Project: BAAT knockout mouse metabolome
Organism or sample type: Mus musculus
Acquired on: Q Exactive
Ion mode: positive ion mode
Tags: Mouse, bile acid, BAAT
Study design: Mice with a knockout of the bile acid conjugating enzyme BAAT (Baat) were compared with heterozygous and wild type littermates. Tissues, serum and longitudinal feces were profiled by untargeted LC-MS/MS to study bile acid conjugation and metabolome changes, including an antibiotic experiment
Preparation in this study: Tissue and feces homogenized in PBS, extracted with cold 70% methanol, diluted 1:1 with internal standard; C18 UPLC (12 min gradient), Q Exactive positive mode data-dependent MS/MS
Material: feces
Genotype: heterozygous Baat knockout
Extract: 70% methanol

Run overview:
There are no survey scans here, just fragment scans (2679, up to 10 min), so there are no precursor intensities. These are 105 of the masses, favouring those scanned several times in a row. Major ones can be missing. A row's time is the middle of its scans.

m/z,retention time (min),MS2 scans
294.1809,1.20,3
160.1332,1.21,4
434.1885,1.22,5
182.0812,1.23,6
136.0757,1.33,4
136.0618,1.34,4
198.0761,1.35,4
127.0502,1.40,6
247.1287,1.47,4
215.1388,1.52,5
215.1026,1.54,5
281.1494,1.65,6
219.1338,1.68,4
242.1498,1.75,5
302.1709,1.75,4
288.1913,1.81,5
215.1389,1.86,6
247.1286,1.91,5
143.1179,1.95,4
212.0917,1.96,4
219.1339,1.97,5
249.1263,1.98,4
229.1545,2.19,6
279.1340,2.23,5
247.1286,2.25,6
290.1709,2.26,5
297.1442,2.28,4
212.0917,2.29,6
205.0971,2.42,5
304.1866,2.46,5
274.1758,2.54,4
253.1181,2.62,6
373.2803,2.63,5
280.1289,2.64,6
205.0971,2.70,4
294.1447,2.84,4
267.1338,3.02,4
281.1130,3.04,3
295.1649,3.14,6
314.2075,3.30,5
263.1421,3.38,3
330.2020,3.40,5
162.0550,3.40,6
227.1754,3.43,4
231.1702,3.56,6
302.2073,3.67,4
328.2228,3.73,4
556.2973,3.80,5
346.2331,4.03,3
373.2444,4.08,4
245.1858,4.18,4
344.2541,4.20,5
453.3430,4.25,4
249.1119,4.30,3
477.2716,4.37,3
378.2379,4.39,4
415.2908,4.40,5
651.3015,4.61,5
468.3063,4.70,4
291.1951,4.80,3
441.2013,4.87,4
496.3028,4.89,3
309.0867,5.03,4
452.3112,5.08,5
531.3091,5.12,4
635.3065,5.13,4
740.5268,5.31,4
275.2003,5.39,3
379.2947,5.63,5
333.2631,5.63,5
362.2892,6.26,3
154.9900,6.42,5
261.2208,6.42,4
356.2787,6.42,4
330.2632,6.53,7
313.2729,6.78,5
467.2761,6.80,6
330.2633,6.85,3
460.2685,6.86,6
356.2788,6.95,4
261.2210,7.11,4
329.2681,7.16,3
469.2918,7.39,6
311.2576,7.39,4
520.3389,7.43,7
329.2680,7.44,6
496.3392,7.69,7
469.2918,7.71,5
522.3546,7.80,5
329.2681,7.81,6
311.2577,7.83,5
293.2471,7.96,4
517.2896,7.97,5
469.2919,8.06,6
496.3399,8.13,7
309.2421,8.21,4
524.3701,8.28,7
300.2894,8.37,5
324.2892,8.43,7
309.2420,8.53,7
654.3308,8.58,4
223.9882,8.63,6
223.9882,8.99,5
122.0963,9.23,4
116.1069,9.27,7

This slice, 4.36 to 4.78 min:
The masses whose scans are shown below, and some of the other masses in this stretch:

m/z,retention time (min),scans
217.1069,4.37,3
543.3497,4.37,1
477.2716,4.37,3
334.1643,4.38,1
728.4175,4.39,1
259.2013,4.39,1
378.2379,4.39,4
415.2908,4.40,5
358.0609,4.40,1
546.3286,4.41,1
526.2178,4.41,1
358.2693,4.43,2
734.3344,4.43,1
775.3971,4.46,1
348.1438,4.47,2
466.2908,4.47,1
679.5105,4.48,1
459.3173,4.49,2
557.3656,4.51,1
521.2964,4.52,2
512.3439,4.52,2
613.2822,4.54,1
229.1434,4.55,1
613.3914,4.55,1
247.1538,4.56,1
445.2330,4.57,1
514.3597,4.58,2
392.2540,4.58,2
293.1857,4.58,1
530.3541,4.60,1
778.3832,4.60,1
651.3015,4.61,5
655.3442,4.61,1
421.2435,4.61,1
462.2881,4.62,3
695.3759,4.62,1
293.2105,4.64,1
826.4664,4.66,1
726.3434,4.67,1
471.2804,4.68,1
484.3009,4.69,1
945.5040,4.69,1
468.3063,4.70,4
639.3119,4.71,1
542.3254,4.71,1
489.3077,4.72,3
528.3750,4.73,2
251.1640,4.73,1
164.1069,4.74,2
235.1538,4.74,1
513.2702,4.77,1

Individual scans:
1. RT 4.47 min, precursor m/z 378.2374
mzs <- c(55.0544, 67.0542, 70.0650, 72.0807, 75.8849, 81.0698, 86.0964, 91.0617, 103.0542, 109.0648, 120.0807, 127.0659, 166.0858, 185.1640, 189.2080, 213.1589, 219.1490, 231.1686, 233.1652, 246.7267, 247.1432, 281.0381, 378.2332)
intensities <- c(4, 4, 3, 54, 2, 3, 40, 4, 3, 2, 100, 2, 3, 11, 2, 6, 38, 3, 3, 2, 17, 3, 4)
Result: Tentatively Phe-Leu-Val, CC(C)CC(NC(=O)C(N)Cc1ccccc1)C(=O)NC(C(=O)O)C(C)C or a related isomer (C20H31N3O4, [M+H]+). Estimated probability 0.53. Likely class: Polypeptides.
Fragment ions:
  m/z 72.0807 C4H10N+
  m/z 86.0964 C5H12N+
  m/z 120.0807 C8H10N+
  m/z 185.1640 C10H21N2O+ (loss of C10H11NO3)
  m/z 213.1589 C11H21N2O2+ (loss of C9H11NO2)
  m/z 219.1490 C13H19N2O+ (loss of C7H13NO3)
  m/z 247.1432 C14H19N2O2+ (loss of C6H13NO2)

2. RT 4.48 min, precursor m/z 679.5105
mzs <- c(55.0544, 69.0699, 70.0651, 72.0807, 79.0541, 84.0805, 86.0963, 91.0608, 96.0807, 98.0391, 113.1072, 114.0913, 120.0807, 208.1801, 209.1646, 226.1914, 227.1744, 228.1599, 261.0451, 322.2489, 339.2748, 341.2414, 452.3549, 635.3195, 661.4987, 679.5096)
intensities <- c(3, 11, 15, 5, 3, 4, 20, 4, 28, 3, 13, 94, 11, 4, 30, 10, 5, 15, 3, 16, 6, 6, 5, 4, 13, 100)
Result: [M+H]+ of C36H66N6O6, probably O=C1CCCCCNC(=O)CCCCCNC(=O)CCCCCNC(=O)CCCCCNC(=O)CCCCCNC(=O)CCCCCN1. Estimated probability 0.73.
Fragment ions:
  m/z 69.0699 C5H9+
  m/z 70.0651 C4H8N+
  m/z 72.0807 C4H10N+
  m/z 84.0805 C5H10N+
  m/z 86.0963 C5H12N+
  m/z 96.0807 C6H10N+
  m/z 113.1072 C6H13N2+
  m/z 114.0913 C6H12NO+
  m/z 120.0807 C8H10N+
  m/z 209.1646 C12H21N2O+
  m/z 226.1914 C12H24N3O+
  m/z 227.1744 C12H23N2O2+
  m/z 228.1599 C12H22NO3+
  m/z 322.2489 C18H32N3O2+
  m/z 339.2748 C18H35N4O2+
  m/z 661.4987 C36H65N6O5+ (loss of H2O)
  m/z 679.5096 precursor
Chance of each structure for C36H66N6O6 [M+H]+:
  O=C1CCCCCNC(=O)CCCCCNC(=O)CCCCCNC(=O)CCCCCNC(=O)CCCCCNC(=O)CCCCCN1 0.73
  other 0.27

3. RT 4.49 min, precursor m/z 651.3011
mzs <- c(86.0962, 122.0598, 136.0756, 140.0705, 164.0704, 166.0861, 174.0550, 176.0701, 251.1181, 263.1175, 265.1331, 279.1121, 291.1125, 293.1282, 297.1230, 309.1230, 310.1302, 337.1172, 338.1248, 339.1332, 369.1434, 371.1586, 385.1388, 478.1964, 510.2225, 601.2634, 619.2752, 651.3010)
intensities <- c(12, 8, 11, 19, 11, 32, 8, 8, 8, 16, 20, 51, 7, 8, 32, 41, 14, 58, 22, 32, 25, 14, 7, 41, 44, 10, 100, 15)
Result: Ion C34H43N4O9+, likely [M+H]+ of C34H42N4O9; structure open. Estimated probability 0.81.
Fragment ions:
  m/z 86.0962 C5H12N+
  m/z 122.0598 C7H8NO+
  m/z 136.0756 C8H10NO+
  m/z 140.0705 C7H10NO2+
  m/z 164.0704 C9H10NO2+
  m/z 166.0861 C9H12NO2+
  m/z 174.0550 C10H8NO2+
  m/z 176.0701 C10H10NO2+
  m/z 251.1181 C16H15N2O+
  m/z 263.1175 C17H15N2O+
  m/z 265.1331 C17H17N2O+
  m/z 279.1121 C17H15N2O2+
  m/z 291.1125 C18H15N2O2+
  m/z 293.1282 C18H17N2O2+
  m/z 297.1230 C17H17N2O3+
  m/z 309.1230 C18H17N2O3+
  m/z 310.1302 C18H18N2O3+•
  m/z 337.1172 C19H17N2O4+
  m/z 338.1248 C19H18N2O4+•
  m/z 339.1332 C19H19N2O4+
  m/z 369.1434 C20H21N2O5+
  m/z 371.1586 C20H23N2O5+
  m/z 385.1388 C20H21N2O6+
  m/z 478.1964 C26H28N3O6+ (loss of C8H15NO3)
  m/z 510.2225 C27H32N3O7+ (loss of C7H11NO2)
  m/z 601.2634 C33H37N4O7+
  m/z 619.2752 C33H39N4O8+ (loss of CH4O)
  m/z 651.3010 precursor
Chance of each structure for C34H42N4O9 [M+H]+:
  COC(=O)C1C(=O)c2c([nH]c(CC3NC(=O)C(C)=C3CCO)c2C)C1c1[nH]c(CC2NC(=O)C(CCO)=C2C)c(C)c1CCC(=O)O (in silico) 0.06
  COC(=O)C1C(=O)c2c([nH]c(Cc3[nH]c(C=O)c(C)c3CCO)c2C)C1c1[nH]c(CC2NC(=O)C(CO)C2C)c(C)c1CCC(=O)O (in silico) 0.04
  other 0.90

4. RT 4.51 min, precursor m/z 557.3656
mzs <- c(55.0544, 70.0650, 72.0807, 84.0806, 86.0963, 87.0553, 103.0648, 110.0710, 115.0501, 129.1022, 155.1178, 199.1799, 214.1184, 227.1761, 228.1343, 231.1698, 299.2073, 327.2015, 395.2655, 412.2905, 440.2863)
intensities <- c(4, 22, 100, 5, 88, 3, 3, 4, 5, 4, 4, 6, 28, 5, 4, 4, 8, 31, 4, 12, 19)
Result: By mass alone: 86.0963 C5H12N+, 72.0807 C4H10N+, 70.0650 C4H8N+. Commonly read as 86.0963 (leucine or isoleucine immonium), 70.0650 (proline immonium), though other structures fit.

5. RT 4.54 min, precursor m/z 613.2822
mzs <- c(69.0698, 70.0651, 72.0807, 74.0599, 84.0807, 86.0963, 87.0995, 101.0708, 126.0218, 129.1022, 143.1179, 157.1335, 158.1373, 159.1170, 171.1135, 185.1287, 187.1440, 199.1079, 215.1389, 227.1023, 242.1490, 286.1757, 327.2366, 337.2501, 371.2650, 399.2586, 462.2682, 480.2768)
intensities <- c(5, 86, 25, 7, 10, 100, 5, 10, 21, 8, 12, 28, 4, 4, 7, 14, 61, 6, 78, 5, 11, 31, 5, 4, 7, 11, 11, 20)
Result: Tentatively 3-Sulfocholyltaurine, CC(CCC(=O)NCCS(=O)(=O)O)C1CCC2C3C(O)CC4CC(OS(=O)(=O)O)CCC4(C)C3CC(O)C12C or a related isomer (C26H45NO10S2, [M+NH4]+). A better scan would help confirm this. Estimated probability 0.51.
Fragment ions:
  m/z 69.0698 C5H9+
  m/z 70.0651 C4H8N+
  m/z 72.0807 C4H10N+
  m/z 74.0599 C3H8NO+
  m/z 84.0807 C5H10N+
  m/z 86.0963 C5H12N+
  m/z 101.0708 C4H9N2O+
  m/z 126.0218 C2H8NO3S+
  m/z 129.1022 C6H13N2O+
  m/z 143.1179 C7H15N2O+
  m/z 157.1335 C8H17N2O+
  m/z 171.1135 C8H15N2O2+
  m/z 185.1287 C9H17N2O2+
  m/z 187.1440 C9H19N2O2+
  m/z 199.1079 C9H15N2O3+
  m/z 215.1389 C10H19N2O3+
  m/z 227.1023 C10H15N2O4+
  m/z 286.1757 C19H26S+•
  m/z 399.2586 C18H39O9+
  m/z 462.2682 C22H40NO9+ (loss of C4H9NOS2)
Chance of each structure for C26H45NO10S2 [M+NH4]+:
  3-Sulfocholyltaurine, CC(CCC(=O)NCCS(=O)(=O)O)C1CCC2C3C(O)CC4CC(OS(=O)(=O)O)CCC4(C)C3CC(O)C12C 0.13
  CC(CCC(=O)NCCS(=O)(=O)O)C1CCC2C3C(OS(=O)(=O)O)CC4CC(O)CCC4(C)C3CC(O)C12C 0.06
  CC(CCC(=O)NCCS(=O)(=O)O)C1CCC2C3C(OS(=O)(=O)O)C(O)C4CC(O)CCC4(C)C3CCC12C 0.04
  other 0.77

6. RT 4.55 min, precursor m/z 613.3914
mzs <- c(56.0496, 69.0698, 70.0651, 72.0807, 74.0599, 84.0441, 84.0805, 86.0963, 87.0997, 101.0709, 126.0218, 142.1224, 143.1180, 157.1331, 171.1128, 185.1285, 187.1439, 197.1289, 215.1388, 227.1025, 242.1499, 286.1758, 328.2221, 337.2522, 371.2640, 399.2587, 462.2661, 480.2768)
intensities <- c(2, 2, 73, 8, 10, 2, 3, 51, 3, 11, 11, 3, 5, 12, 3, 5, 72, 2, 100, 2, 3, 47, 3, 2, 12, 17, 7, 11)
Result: Tentatively CCC(C)C(NC(=O)C(N)C(C)O)C(=O)NC(CC(C)C)C(=O)NC(C)C(=O)N1CCCC1C(=O)NC(C(=O)O)C(C)C or a related isomer (C29H52N6O8, [M+H]+). Estimated probability 0.52.
Fragment ions:
  m/z 70.0651 C4H8N+
  m/z 72.0807 C4H10N+
  m/z 74.0599 C3H8NO+
  m/z 86.0963 C5H12N+
  m/z 101.0709 C4H9N2O+
  m/z 143.1180 C7H15N2O+
  m/z 157.1331 C8H17N2O+
  m/z 185.1285 C9H17N2O2+
  m/z 187.1439 C9H19N2O2+
  m/z 215.1388 C10H19N2O3+
  m/z 286.1758 C13H24N3O4+
  m/z 371.2640 C18H35N4O4+
  m/z 399.2587 C19H35N4O5+

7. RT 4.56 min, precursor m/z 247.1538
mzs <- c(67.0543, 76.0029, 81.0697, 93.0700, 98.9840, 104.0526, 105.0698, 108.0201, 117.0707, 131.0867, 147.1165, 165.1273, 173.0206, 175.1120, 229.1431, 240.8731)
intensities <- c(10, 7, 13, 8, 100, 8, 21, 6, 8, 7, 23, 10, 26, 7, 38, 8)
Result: Ion formula C12H23O5+; adduct and structure open. A better scan would help confirm this. Some main peaks are unassigned, so the spectrum may be mixed.

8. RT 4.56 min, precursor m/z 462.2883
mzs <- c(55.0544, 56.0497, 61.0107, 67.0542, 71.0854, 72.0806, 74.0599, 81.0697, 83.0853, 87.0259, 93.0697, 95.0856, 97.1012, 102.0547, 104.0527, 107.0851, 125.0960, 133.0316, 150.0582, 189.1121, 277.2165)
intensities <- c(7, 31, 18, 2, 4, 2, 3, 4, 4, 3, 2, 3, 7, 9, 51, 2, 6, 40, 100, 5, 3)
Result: Tentative composition C23H44NO6S+. Estimated probability 0.72.
Fragment ions:
  m/z 55.0544 C4H7+
  m/z 56.0497 C3H6N+
  m/z 61.0107 C2H5S+
  m/z 83.0853 C6H11+
  m/z 97.1012 C7H13+
  m/z 102.0547 C4H8NO2+
  m/z 104.0527 C4H10NS+
  m/z 125.0960 C8H13O+
  m/z 133.0316 C5H9O2S+
  m/z 150.0582 C5H12NO2S+
  m/z 189.1121 C9H17O4+

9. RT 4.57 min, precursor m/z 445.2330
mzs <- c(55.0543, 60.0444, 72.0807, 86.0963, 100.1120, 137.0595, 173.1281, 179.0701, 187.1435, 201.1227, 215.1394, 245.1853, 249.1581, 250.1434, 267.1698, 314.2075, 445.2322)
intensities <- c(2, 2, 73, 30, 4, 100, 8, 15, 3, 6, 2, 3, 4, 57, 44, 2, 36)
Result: Tentatively JBIR-94, COc1cc(CCC(=O)NCCCCNC(=O)CCc2ccc(O)c(OC)c2)ccc1O (C24H32N2O6, [M+H]+). Estimated probability 0.67.
Fragment ions:
  m/z 72.0807 C4H10N+
  m/z 86.0963 C5H12N+
  m/z 100.1120 C6H14N+
  m/z 137.0595 C8H9O2+
  m/z 173.1281 C8H17N2O2+
  m/z 179.0701 C10H11O3+
  m/z 201.1227 C9H17N2O3+
  m/z 250.1434 C14H20NO3+ (loss of C10H13NO3)
  m/z 267.1698 C14H23N2O3+ (loss of C10H10O3)
  m/z 445.2322 precursor
Chance of each structure for C24H32N2O6 [M+H]+:
  JBIR-94, COc1cc(CCC(=O)NCCCCNC(=O)CCc2ccc(O)c(OC)c2)ccc1O 0.67
  other 0.33

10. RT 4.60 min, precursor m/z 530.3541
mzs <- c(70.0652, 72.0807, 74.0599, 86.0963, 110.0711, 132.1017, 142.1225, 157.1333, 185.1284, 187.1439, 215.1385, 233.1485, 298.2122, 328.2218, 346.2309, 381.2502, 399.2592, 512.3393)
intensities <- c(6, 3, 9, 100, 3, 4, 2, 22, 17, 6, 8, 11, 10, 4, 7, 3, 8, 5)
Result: Ion C25H48N5O7+, likely [M+H]+ of C25H47N5O7; structure open. Estimated probability 0.88.
Fragment ions:
  m/z 70.0652 C4H8N+
  m/z 74.0599 C3H8NO+
  m/z 86.0963 C5H12N+
  m/z 132.1017 C6H14NO2+
  m/z 157.1333 C8H17N2O+
  m/z 185.1284 C9H17N2O2+
  m/z 187.1439 C9H19N2O2+
  m/z 215.1385 C10H19N2O3+
  m/z 233.1485 C10H21N2O4+
  m/z 298.2122 C15H28N3O3+
  m/z 399.2592 C19H35N4O5+ (loss of C6H13NO2)

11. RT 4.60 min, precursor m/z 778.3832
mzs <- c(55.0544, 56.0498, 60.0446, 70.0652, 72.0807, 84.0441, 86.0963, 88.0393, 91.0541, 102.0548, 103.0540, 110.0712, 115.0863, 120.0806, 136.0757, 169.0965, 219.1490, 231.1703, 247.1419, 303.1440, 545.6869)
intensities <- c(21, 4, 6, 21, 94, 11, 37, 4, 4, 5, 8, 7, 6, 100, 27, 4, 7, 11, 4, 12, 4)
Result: Tentative composition C32H57N8O12S+. The selected precursor is its M+1 isotope peak. Estimated probability 0.68.

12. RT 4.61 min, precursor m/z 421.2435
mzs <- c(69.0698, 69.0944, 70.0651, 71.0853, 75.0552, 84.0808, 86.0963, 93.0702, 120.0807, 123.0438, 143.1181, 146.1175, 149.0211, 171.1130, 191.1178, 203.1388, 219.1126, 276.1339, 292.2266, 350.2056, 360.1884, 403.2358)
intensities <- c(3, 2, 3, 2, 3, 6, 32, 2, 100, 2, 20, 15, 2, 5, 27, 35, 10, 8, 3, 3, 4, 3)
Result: Ion C21H33N4O5+, likely [M+H]+ of C21H32N4O5; structure open. Estimated probability 0.81.
Fragment ions:
  m/z 84.0808 C5H10N+
  m/z 86.0963 C5H12N+
  m/z 120.0807 C8H10N+
  m/z 143.1181 C7H15N2O+
  m/z 146.1175 C7H16NO2+
  m/z 171.1130 C8H15N2O2+
  m/z 191.1178 C11H15N2O+
  m/z 203.1388 C9H19N2O3+
  m/z 219.1126 C12H15N2O2+
  m/z 276.1339 C14H18N3O3+ (loss of C7H15NO2)

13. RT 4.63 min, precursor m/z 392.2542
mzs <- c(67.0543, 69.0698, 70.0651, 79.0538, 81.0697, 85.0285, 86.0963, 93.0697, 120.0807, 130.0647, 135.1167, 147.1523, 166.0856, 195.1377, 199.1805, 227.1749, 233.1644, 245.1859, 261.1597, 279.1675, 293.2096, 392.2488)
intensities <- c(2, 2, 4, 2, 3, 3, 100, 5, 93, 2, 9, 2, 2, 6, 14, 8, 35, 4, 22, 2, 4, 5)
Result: Tentatively Phe-Leu-Ile, CCC(C)C(NC(=O)C(CC(C)C)NC(=O)C(N)Cc1ccccc1)C(=O)O or a related isomer (C21H33N3O4, [M+H]+). Estimated probability 0.52.
Fragment ions:
  m/z 70.0651 C4H8N+
  m/z 86.0963 C5H12N+
  m/z 93.0697 C7H9+
  m/z 120.0807 C8H10N+
  m/z 135.1167 C10H15+
  m/z 195.1377 C12H19O2+ (loss of C9H15N3O2)
  m/z 199.1805 C11H23N2O+ (loss of C10H11NO3)
  m/z 227.1749 C12H23N2O2+ (loss of C9H11NO2)
  m/z 233.1644 C14H21N2O+ (loss of C7H13NO3)
  m/z 261.1597 C15H21N2O2+ (loss of C6H13NO2)

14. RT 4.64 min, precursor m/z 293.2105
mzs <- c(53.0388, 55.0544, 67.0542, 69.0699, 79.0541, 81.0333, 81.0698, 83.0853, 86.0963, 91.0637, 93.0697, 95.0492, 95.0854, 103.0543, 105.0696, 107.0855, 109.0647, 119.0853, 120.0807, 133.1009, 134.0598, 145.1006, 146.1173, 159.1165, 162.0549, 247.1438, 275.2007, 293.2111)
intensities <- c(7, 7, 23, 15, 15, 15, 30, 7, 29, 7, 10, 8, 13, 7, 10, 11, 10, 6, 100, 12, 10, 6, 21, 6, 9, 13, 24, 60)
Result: Precursor loses H2O to 275.2007. By mass alone: 159.1165 C12H15+, 145.1006 C11H13+, 133.1009 C10H13+, 119.0853 C9H11+, 109.0647 C7H9O+, 107.0855 C8H11+, 105.0696 C8H9+, 103.0543 C8H7+, 95.0854 C7H11+, 95.0492 C6H7O+, 93.0697 C7H9+, 86.0963 C5H12N+, 83.0853 C6H11+, 81.0698 C6H9+, 81.0333 C5H5O+, 79.0541 C6H7+, 69.0699 C5H9+, 67.0542 C5H7+, 55.0544 C4H7+, 53.0388 C4H5+. Commonly read as 86.0963 (leucine or isoleucine immonium), though other structures fit.

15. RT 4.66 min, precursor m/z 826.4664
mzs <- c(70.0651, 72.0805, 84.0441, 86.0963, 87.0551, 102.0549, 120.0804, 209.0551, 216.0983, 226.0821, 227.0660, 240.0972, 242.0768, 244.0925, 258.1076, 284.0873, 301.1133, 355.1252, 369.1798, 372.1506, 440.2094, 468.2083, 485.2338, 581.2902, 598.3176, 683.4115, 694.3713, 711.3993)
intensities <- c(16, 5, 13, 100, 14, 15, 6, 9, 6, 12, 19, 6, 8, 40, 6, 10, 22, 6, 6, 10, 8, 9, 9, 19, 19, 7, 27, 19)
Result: Tentative composition C37H64N9O12+. Estimated probability 0.66.
Fragment ions:
  m/z 70.0651 C4H8N+
  m/z 72.0805 C4H10N+
  m/z 84.0441 C4H6NO+
  m/z 86.0963 C5H12N+
  m/z 87.0551 C3H7N2O+
  m/z 102.0549 C4H8NO2+
  m/z 120.0804 C8H10N+
  m/z 209.0551 C9H9N2O4+
  m/z 226.0821 C9H12N3O4+
  m/z 227.0660 C9H11N2O5+
  m/z 240.0972 C10H14N3O4+
  m/z 242.0768 C9H12N3O5+
  m/z 244.0925 C9H14N3O5+
  m/z 258.1076 C10H16N3O5+
  m/z 284.0873 C11H14N3O6+
  m/z 369.1798 C21H25N2O4+
  m/z 598.3176 C26H44N7O9+
  m/z 694.3713 C27H52N9O12+ (loss of C10H12)

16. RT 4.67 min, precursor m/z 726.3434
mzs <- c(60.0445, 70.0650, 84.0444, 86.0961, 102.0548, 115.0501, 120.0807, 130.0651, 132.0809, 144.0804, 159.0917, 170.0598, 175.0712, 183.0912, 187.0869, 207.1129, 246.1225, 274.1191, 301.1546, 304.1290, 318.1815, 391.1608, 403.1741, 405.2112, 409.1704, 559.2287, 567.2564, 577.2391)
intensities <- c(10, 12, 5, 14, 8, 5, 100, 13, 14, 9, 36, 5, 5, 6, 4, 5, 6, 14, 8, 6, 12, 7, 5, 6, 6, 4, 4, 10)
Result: Tentative formulas, best first: C34H52N3O14+, score 0.14. By mass alone: 159.0917 C10H11N2+, 144.0804 C10H10N+, 132.0809 C9H10N+, 130.0651 C9H8N+, 120.0807 C8H10N+, 115.0501 C4H7N2O2+, 102.0548 C4H8NO2+, 86.0961 C5H12N+, 84.0444 C4H6NO+, 70.0650 C4H8N+, 60.0445 C2H6NO+. Commonly read as 159.0917 (tryptophan immonium), 120.0807 (phenylalanine immonium), though other structures fit.

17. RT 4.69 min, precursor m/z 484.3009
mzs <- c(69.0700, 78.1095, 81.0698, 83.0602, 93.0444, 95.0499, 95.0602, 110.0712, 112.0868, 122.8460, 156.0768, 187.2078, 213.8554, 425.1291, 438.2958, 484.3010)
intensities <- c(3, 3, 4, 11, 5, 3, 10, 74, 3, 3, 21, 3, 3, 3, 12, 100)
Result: Ion C24H42N3O7+, likely [M+H]+ of C24H41N3O7; structure open. Estimated probability 0.77. Likely class: Carboxylic acids and derivatives. A better scan would help confirm this.
Fragment ions:
  m/z 81.0698 C6H9+
  m/z 83.0602 C4H7N2+
  m/z 93.0444 C5H5N2+
  m/z 95.0602 C5H7N2+
  m/z 110.0712 C5H8N3+
  m/z 112.0868 C5H10N3+
  m/z 156.0768 C6H10N3O2+
  m/z 438.2958 C23H40N3O5+ (loss of CH2O2)
  m/z 484.3010 precursor

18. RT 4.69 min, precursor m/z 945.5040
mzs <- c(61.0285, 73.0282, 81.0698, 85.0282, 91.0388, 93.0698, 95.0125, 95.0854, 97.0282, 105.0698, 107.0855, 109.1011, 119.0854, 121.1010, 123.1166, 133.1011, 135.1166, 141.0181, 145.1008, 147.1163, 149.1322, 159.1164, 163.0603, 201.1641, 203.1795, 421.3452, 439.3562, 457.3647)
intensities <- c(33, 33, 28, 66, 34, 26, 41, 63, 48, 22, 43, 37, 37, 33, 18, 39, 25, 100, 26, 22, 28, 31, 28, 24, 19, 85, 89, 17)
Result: By mass alone: 163.0603 C6H11O5+, 159.1164 C12H15+, 149.1322 C11H17+, 147.1163 C11H15+, 145.1008 C11H13+, 141.0181 C6H5O4+, 135.1166 C10H15+, 133.1011 C10H13+, 123.1166 C9H15+, 121.1010 C9H13+, 119.0854 C9H11+, 109.1011 C8H13+, 107.0855 C8H11+, 105.0698 C8H9+, 97.0282 C5H5O2+, 95.0854 C7H11+, 95.0125 C5H3O2+, 93.0698 C7H9+, 91.0388 C3H7O3+, 85.0282 C4H5O2+, 81.0698 C6H9+, 73.0282 C3H5O2+, 61.0285 C2H5O2+. Commonly read as 163.0603 (hexose oxonium), though other structures fit.

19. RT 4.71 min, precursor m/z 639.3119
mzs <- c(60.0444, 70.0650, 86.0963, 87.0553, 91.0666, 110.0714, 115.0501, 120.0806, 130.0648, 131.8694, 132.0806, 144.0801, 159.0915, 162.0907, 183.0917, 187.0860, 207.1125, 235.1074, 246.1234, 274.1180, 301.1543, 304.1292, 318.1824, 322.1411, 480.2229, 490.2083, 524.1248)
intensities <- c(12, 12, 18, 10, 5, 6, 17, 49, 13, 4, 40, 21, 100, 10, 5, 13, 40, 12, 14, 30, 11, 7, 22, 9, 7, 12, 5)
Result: Tentative composition C32H43N6O8+. This ion alone may not settle the call. Estimated probability 0.63.
Fragment ions:
  m/z 60.0444 C2H6NO+
  m/z 70.0650 C4H8N+
  m/z 86.0963 C5H12N+
  m/z 87.0553 C3H7N2O+
  m/z 110.0714 C5H8N3+
  m/z 115.0501 C4H7N2O2+
  m/z 120.0806 C8H10N+
  m/z 130.0648 C9H8N+
  m/z 132.0806 C9H10N+
  m/z 144.0801 C10H10N+
  m/z 159.0915 C10H11N2+
  m/z 162.0907 C10H12NO+
  m/z 183.0917 C12H11N2+
  m/z 187.0860 C11H11N2O+
  m/z 207.1125 C11H15N2O2+
  m/z 235.1074 C12H15N2O3+
  m/z 246.1234 C13H16N3O2+
  m/z 274.1180 C14H16N3O3+
  m/z 301.1543 C17H21N2O3+
  m/z 304.1292 C15H18N3O4+
  m/z 480.2229 C25H30N5O5+ (loss of C7H13NO3)
  m/z 490.2083 C26H28N5O5+ (loss of C6H15NO3)

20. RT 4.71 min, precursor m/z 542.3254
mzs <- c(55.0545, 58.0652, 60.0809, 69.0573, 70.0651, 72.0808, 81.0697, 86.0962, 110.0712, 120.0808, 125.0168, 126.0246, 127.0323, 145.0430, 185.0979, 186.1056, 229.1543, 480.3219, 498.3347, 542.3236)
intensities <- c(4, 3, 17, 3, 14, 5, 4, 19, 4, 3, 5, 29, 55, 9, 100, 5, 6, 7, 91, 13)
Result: Precursor loses CO2 to 498.3347. By mass alone: 86.0962 C5H12N+, 72.0808 C4H10N+, 70.0651 C4H8N+, 60.0809 C3H10N+. Commonly read as 86.0962 (leucine or isoleucine immonium), though other structures fit.

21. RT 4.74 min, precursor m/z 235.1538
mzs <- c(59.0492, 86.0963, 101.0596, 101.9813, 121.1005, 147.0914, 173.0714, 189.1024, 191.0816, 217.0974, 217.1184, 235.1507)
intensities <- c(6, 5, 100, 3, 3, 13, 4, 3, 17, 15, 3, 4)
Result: Tentative composition C11H23O5+. Estimated probability 0.53.
Fragment ions:
  m/z 59.0492 C3H7O+ (loss of C8H16O4)
  m/z 101.0596 C5H9O2+ (loss of C6H14O3)

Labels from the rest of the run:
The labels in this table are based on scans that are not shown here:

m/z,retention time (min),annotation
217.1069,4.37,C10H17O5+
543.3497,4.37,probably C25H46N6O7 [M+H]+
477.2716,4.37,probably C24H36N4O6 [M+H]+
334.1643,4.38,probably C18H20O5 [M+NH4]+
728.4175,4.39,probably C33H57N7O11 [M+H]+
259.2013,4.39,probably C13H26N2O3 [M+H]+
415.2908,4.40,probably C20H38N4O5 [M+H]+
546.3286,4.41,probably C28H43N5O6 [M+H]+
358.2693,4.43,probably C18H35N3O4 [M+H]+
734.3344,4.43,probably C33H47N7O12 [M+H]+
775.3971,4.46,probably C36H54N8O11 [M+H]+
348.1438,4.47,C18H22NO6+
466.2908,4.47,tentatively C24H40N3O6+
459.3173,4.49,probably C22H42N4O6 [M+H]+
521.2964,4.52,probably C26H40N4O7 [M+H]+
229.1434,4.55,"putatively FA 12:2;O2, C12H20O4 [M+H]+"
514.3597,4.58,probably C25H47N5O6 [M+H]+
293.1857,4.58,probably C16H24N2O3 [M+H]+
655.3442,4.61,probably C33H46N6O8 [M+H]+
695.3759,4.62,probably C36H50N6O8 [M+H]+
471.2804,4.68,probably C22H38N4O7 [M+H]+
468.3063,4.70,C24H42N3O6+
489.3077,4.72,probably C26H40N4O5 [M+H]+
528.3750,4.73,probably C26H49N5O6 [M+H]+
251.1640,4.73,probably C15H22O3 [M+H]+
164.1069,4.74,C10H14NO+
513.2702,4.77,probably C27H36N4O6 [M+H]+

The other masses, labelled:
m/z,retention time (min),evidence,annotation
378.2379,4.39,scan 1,"tentatively Phe-Leu-Val or an isomer, C20H31N3O4 [M+H]+"
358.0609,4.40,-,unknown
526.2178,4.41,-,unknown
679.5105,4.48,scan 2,"likely O=C1CCCCCNC(=O)CCCCCNC(=O)CCCCCNC(=O)CCCCCNC(=O)CCCCCNC(=O)CCCCCN1, C36H66N6O6 [M+H]+, usually a lab contaminant"
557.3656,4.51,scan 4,unknown
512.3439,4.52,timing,probably [M+H-H2O]+ of the molecule that gives 530.3541 (C25H47N5O7)
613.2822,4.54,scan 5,"tentatively 3-Sulfocholyltaurine or an isomer, C26H45NO10S2 [M+NH4]+"
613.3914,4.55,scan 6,"tentatively CCC(C)C(NC(=O)C(N)C(C)O)C(=O)NC(CC(C)C)C(=O)NC(C)C(=O)N1CCCC1C(=O)NC(C(=O)O)C(C)C or an isomer, C29H52N6O8 [M+H]+"
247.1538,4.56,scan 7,probably C12H23O5+ (the spectrum may be mixed)
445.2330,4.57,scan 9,"tentatively JBIR-94, C24H32N2O6 [M+H]+"
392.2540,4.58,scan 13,"tentatively Phe-Leu-Ile or an isomer, C21H33N3O4 [M+H]+"
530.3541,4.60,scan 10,probably C25H47N5O7 [M+H]+
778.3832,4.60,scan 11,perhaps an isotope peak of C32H57N8O12S+
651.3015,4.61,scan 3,probably C34H42N4O9 [M+H]+
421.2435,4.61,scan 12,probably C21H32N4O5 [M+H]+
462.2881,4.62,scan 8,tentatively C23H44NO6S+
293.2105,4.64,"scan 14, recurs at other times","unknown (perhaps background, or a peak's tail)"
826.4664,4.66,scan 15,tentatively C37H64N9O12+
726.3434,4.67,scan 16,unknown
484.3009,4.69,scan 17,probably C24H41N3O7 [M+H]+
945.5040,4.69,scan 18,unknown
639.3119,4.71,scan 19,tentatively C32H43N6O8+
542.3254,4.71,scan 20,unknown
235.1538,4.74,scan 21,tentatively C11H23O5+

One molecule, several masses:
- At 4.60 min, 2 masses probably come from one molecule, C25H47N5O7: 530.3541 [M+H]+ and 512.3439 [M+H-H2O]+.